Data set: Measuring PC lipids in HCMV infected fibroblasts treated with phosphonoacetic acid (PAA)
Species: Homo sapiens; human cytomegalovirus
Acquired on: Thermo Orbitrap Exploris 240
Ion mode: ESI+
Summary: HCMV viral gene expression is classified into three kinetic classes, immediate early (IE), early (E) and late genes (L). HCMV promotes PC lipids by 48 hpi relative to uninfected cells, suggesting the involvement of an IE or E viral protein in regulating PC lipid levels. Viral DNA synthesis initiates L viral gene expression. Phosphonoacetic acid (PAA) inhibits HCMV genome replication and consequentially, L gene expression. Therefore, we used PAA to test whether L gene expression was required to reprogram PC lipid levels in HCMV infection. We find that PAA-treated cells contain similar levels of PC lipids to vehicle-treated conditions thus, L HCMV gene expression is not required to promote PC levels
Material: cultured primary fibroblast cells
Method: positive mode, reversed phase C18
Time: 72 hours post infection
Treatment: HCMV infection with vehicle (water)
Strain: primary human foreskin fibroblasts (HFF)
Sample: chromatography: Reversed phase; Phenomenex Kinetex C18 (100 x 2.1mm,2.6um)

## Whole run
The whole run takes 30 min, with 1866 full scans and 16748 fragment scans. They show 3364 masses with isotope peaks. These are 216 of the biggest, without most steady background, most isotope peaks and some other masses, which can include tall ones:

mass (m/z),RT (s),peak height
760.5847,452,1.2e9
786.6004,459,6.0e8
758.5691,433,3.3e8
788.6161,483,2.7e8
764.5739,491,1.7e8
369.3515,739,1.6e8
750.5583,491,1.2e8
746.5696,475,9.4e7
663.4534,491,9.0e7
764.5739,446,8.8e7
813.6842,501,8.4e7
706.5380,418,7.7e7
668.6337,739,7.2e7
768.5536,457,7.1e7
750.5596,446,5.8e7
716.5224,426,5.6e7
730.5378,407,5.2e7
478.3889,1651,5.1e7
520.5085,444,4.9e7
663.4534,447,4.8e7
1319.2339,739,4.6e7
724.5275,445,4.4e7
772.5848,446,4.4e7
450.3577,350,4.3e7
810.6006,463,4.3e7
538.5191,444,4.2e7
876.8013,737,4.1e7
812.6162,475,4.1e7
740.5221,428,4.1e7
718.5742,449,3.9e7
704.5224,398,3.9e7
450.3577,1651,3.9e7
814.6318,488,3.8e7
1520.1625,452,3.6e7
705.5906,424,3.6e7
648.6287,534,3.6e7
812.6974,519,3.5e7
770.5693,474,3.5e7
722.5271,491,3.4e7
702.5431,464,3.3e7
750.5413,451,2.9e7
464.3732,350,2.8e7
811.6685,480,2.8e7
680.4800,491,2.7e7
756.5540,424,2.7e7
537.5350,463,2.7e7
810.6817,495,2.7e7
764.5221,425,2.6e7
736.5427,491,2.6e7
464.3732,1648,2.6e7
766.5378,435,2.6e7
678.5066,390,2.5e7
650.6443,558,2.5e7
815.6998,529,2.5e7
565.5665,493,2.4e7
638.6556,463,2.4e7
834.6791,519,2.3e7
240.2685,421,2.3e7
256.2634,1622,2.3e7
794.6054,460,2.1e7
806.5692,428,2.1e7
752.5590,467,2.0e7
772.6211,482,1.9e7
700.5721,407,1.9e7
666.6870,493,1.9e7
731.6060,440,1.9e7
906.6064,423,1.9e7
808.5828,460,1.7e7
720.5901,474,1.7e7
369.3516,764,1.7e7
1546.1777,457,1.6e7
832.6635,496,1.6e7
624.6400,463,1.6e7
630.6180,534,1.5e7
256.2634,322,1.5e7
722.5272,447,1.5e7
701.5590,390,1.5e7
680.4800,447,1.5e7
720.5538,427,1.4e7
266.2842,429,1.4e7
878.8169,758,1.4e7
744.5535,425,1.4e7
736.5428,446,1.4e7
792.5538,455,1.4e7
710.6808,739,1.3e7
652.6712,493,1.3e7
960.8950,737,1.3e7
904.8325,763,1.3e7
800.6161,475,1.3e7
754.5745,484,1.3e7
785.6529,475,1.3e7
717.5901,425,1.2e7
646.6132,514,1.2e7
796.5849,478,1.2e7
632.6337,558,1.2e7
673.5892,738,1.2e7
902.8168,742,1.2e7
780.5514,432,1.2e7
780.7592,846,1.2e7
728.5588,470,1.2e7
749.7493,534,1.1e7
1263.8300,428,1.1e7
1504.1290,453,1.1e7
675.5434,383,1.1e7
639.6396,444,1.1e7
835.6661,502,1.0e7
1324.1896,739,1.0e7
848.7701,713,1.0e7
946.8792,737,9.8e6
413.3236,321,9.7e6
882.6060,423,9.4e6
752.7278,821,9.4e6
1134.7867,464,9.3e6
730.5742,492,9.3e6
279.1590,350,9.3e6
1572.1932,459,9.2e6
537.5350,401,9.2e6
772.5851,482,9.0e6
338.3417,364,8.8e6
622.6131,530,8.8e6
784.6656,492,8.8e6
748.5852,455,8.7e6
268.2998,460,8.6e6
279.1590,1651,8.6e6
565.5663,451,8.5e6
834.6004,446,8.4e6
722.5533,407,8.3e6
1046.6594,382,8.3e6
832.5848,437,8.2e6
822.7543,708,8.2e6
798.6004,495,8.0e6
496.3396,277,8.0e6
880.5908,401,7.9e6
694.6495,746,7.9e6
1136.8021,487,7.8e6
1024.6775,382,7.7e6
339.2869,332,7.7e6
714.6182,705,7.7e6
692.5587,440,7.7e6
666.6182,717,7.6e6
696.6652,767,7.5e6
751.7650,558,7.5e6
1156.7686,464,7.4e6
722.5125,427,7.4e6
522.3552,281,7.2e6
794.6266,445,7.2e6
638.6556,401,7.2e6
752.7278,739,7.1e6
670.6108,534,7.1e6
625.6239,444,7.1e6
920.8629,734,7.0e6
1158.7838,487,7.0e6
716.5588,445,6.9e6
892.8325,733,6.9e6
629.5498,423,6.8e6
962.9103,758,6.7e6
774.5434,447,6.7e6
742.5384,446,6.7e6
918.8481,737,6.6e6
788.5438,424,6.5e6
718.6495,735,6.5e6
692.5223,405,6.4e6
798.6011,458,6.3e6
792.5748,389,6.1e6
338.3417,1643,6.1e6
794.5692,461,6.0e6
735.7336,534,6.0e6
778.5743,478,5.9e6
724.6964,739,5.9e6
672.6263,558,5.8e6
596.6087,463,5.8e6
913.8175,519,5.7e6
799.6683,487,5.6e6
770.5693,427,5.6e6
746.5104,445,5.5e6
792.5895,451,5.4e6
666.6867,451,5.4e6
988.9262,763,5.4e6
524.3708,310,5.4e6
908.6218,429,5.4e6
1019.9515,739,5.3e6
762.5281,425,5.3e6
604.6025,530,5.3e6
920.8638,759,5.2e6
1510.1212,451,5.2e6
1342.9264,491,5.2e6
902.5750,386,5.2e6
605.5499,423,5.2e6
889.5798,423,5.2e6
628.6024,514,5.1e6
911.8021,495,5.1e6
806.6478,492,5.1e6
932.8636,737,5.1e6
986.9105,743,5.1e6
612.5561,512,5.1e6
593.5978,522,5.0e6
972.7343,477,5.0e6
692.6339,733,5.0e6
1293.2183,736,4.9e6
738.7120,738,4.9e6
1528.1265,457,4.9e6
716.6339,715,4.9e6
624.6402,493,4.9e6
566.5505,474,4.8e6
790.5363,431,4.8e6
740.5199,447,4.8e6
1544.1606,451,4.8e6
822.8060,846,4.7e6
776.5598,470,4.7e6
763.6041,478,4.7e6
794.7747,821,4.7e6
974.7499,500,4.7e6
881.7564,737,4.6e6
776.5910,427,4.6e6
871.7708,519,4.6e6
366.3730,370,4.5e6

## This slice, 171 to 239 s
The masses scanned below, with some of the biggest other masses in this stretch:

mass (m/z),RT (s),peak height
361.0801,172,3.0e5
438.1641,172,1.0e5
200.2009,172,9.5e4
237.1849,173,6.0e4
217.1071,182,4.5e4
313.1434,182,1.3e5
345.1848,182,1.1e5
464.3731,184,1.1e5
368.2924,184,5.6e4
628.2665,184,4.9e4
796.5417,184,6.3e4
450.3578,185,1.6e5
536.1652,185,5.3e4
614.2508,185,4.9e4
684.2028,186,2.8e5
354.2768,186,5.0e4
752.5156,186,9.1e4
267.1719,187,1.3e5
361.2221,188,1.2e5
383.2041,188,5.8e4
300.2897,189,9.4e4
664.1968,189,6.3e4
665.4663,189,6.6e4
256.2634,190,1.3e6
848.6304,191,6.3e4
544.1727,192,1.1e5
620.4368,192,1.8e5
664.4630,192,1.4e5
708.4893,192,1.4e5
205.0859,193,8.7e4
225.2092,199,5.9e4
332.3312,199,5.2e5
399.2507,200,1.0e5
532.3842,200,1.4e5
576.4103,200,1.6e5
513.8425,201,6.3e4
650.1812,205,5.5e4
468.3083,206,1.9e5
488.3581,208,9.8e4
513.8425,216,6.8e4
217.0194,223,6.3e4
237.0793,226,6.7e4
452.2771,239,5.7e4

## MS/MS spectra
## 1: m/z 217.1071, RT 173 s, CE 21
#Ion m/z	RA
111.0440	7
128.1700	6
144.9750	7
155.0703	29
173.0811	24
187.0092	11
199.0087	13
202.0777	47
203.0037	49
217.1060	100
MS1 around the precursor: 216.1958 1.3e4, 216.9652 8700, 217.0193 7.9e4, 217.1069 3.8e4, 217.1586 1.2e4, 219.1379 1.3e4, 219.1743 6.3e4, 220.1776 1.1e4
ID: Ion formula probably C10H17O5+. This spectrum alone may not be enough to confirm it. The spectrum may be mixed.

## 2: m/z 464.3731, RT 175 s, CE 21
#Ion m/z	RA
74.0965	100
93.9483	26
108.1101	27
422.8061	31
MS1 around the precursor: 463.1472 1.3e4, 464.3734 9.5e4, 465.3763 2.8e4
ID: Ion formula probably C28H50NO4+. Confidence 0.57.
Peaks:
  74.0965 = C4H12N+

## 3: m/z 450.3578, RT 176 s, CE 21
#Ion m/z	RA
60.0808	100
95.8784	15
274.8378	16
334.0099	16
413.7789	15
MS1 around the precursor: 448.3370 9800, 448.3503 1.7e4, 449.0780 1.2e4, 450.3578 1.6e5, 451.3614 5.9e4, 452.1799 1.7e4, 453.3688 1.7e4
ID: Ion formula probably C27H48NO4+. Confidence 0.74.
Peaks:
  60.0808 = C3H10N+

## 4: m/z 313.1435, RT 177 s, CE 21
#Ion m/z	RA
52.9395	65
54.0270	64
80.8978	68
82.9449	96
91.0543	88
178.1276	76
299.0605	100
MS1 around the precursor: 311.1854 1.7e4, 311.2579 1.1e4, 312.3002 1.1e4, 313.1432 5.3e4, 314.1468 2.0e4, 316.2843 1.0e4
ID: Ion formula probably C19H21O4+. This scan alone may not settle the call. Some main peaks are unassigned, so the spectrum may be mixed.

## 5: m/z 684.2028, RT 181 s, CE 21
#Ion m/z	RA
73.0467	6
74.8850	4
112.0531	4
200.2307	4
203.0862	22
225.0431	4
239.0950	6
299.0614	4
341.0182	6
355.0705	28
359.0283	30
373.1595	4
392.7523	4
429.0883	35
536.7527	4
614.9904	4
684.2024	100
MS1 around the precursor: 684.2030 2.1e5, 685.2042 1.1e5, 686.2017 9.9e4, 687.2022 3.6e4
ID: Likely siloxane background ion. Confidence 0.95.

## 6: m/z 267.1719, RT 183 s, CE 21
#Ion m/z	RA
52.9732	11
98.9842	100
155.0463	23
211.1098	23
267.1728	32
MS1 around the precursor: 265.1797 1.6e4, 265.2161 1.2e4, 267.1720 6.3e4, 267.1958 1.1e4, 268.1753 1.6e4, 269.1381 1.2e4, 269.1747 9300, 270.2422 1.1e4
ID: Best structure, with high confidence: Tributyl phosphate, CCCCOP(=O)(OCCCC)OCCCC (C12H27O4P, [M+H]+). Confidence 0.92.
Ranked candidates for C12H27O4P [M+H]+:
  92% Tributyl phosphate, CCCCOP(=O)(OCCCC)OCCCC
  8% other
Peaks:
  98.9842 = H4O4P+
  155.0463 = C4H12O4P+
  211.1098 = C8H20O4P+ from *OP(=O)(OCCCC)OCCCC
  267.1728 = C12H28O4P+ (precursor)

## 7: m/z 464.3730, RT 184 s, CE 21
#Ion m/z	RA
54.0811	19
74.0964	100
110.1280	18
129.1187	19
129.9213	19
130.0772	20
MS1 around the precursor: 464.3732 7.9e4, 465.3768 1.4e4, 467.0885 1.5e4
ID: Ion formula probably C28H50NO4+. This scan alone may not settle the call. Confidence 0.87.
Peaks:
  74.0964 = C4H12N+
  130.0772 = C10H10+•

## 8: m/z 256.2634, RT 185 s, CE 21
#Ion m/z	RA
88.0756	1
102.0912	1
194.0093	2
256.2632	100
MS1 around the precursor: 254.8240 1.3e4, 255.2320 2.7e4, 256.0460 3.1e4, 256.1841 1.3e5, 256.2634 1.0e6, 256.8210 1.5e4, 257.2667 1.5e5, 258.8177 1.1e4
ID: Ion C16H34NO+, likely [M+H]+ of C16H33NO; structure open.

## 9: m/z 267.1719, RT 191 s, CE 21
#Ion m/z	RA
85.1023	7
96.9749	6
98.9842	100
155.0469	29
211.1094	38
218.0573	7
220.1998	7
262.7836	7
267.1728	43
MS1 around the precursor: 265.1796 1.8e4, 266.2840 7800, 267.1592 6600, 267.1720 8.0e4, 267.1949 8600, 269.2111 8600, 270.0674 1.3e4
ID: Best structure, with high confidence: Tributyl phosphate, CCCCOP(=O)(OCCCC)OCCCC (C12H27O4P, [M+H]+). Confidence 0.90.
Ranked candidates for C12H27O4P [M+H]+:
  90% Tributyl phosphate, CCCCOP(=O)(OCCCC)OCCCC
  10% other
Peaks:
  98.9842 = H4O4P+
  155.0469 = C4H12O4P+
  211.1094 = C8H20O4P+ from *OP(=O)(OCCCC)OCCCC
  267.1728 = C12H28O4P+ (precursor)

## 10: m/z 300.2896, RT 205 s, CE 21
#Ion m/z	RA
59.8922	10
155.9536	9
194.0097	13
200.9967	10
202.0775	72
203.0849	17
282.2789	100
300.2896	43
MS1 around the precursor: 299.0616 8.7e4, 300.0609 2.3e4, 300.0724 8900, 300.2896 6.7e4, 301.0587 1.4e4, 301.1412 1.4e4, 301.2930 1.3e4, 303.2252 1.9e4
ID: Ion formula probably C18H38NO2+.

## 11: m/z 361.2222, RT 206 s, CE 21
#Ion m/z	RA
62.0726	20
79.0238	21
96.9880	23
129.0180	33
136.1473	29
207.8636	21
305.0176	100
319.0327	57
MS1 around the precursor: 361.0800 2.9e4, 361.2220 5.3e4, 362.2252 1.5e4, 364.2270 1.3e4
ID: Composition C18H33O7+; not identified further. This scan alone may not settle the call. Some main peaks are unassigned, so the spectrum may be mixed.

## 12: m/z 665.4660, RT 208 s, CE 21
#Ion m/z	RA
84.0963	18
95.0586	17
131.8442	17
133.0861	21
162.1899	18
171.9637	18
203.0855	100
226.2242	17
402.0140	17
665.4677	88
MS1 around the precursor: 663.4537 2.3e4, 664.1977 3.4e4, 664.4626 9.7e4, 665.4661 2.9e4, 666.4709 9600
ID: Tentatively Oxtoxynol-10, CC(C)(C)CC(C)(C)c1ccc(OCCOCCOCCOCCOCCOCCOCCOCCOCCOCCO)cc1 (C34H62O11, [M+NH4]+). The selected precursor is its M+1 isotope peak. Confidence 0.53.

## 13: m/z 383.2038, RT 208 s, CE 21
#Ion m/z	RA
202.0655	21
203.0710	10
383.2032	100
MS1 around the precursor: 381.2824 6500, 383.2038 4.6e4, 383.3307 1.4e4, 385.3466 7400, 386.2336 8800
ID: Ion formula probably C18H32NaO7+. This scan alone may not settle the call.

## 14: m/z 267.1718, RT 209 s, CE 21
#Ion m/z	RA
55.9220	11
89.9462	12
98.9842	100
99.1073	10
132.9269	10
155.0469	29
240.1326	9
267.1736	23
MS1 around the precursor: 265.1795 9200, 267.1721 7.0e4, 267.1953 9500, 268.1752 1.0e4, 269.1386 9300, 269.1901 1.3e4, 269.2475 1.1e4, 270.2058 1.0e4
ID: Tentatively Tributyl phosphate, CCCCOP(=O)(OCCCC)OCCCC (C12H27O4P, [M+H]+). Confidence 0.65.
Ranked candidates for C12H27O4P [M+H]+:
  65% Tributyl phosphate, CCCCOP(=O)(OCCCC)OCCCC
  4% Triisobutyl phosphate, CC(C)COP(=O)(OCC(C)C)OCC(C)C
  31% other
Peaks:
  98.9842 = H4O4P+
  155.0469 = C4H12O4P+
  267.1736 = C12H28O4P+ (precursor)

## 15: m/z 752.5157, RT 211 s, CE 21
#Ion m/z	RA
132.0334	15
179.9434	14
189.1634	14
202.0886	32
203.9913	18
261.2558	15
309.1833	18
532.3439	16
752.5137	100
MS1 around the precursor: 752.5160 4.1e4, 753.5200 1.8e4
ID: Ion formula probably C38H74NO13+. This scan alone may not settle the call.

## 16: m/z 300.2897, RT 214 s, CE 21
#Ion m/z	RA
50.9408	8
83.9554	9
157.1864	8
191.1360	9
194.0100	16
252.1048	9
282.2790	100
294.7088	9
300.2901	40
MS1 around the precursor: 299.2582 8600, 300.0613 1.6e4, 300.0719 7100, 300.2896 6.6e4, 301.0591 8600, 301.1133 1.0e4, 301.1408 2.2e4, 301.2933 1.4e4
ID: A weak lead: SPB 18:1;O2, C18H37NO2, [M+H]+. Confidence 0.53.
Peaks:
  282.2790 = C18H36NO+ (H2O lost)
  300.2901 = C18H38NO2+ (precursor)

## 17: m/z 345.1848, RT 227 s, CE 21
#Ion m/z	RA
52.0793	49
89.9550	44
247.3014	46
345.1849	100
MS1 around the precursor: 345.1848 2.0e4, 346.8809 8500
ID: Ion formula probably C24H25O2+. This scan alone may not settle the call. Some main peaks are unassigned, so the spectrum may be mixed.

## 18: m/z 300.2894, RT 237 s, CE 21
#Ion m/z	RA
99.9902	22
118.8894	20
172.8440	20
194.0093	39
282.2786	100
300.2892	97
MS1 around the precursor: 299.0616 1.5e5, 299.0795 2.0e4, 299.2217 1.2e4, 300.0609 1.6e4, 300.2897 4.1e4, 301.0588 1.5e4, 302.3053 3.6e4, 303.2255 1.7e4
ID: Ion C18H38NO2+, likely [M+H]+ of C18H37NO2; structure open.

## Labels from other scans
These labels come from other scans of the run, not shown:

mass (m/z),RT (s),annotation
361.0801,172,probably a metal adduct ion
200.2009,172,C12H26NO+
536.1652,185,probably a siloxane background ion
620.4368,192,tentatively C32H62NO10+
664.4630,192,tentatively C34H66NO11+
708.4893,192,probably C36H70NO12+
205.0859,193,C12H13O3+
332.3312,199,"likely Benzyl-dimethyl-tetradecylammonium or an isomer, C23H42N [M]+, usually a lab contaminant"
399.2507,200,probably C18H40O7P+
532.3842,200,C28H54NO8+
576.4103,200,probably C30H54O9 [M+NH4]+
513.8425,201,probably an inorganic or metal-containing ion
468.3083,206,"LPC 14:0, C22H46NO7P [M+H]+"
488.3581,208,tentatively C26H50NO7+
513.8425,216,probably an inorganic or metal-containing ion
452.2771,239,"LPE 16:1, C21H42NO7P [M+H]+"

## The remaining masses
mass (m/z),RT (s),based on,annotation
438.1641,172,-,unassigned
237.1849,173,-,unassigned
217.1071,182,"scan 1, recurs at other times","tentatively C10H17O5+ (the spectrum may be mixed) (perhaps background, or a peak's tail)"
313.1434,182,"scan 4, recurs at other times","tentatively C19H21O4+ (the spectrum may be mixed) (perhaps background, or a peak's tail)"
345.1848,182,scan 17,tentatively C24H25O2+ (the spectrum may be mixed)
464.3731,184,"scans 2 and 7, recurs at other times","tentatively C28H50NO4+ (perhaps background, or a peak's tail)"
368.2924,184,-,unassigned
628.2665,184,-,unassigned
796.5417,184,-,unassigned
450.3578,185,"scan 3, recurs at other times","tentatively C27H48NO4+ (perhaps background, or a peak's tail)"
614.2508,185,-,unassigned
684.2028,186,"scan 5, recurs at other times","probably a siloxane background ion (perhaps background, or a peak's tail)"
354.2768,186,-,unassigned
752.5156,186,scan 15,tentatively C38H74NO13+
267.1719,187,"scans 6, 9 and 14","Tributyl phosphate, C12H27O4P [M+H]+, usually a lab contaminant"
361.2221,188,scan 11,probably C18H33O7+ (the spectrum may be mixed)
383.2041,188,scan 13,tentatively C18H32NaO7+
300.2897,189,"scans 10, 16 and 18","tentatively SPB 18:1;O2, C18H37NO2 [M+H]+"
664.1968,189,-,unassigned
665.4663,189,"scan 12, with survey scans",probably an isotope peak of 664.4630
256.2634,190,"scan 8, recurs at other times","probably C16H33NO [M+H]+ (perhaps background, or a peak's tail)"
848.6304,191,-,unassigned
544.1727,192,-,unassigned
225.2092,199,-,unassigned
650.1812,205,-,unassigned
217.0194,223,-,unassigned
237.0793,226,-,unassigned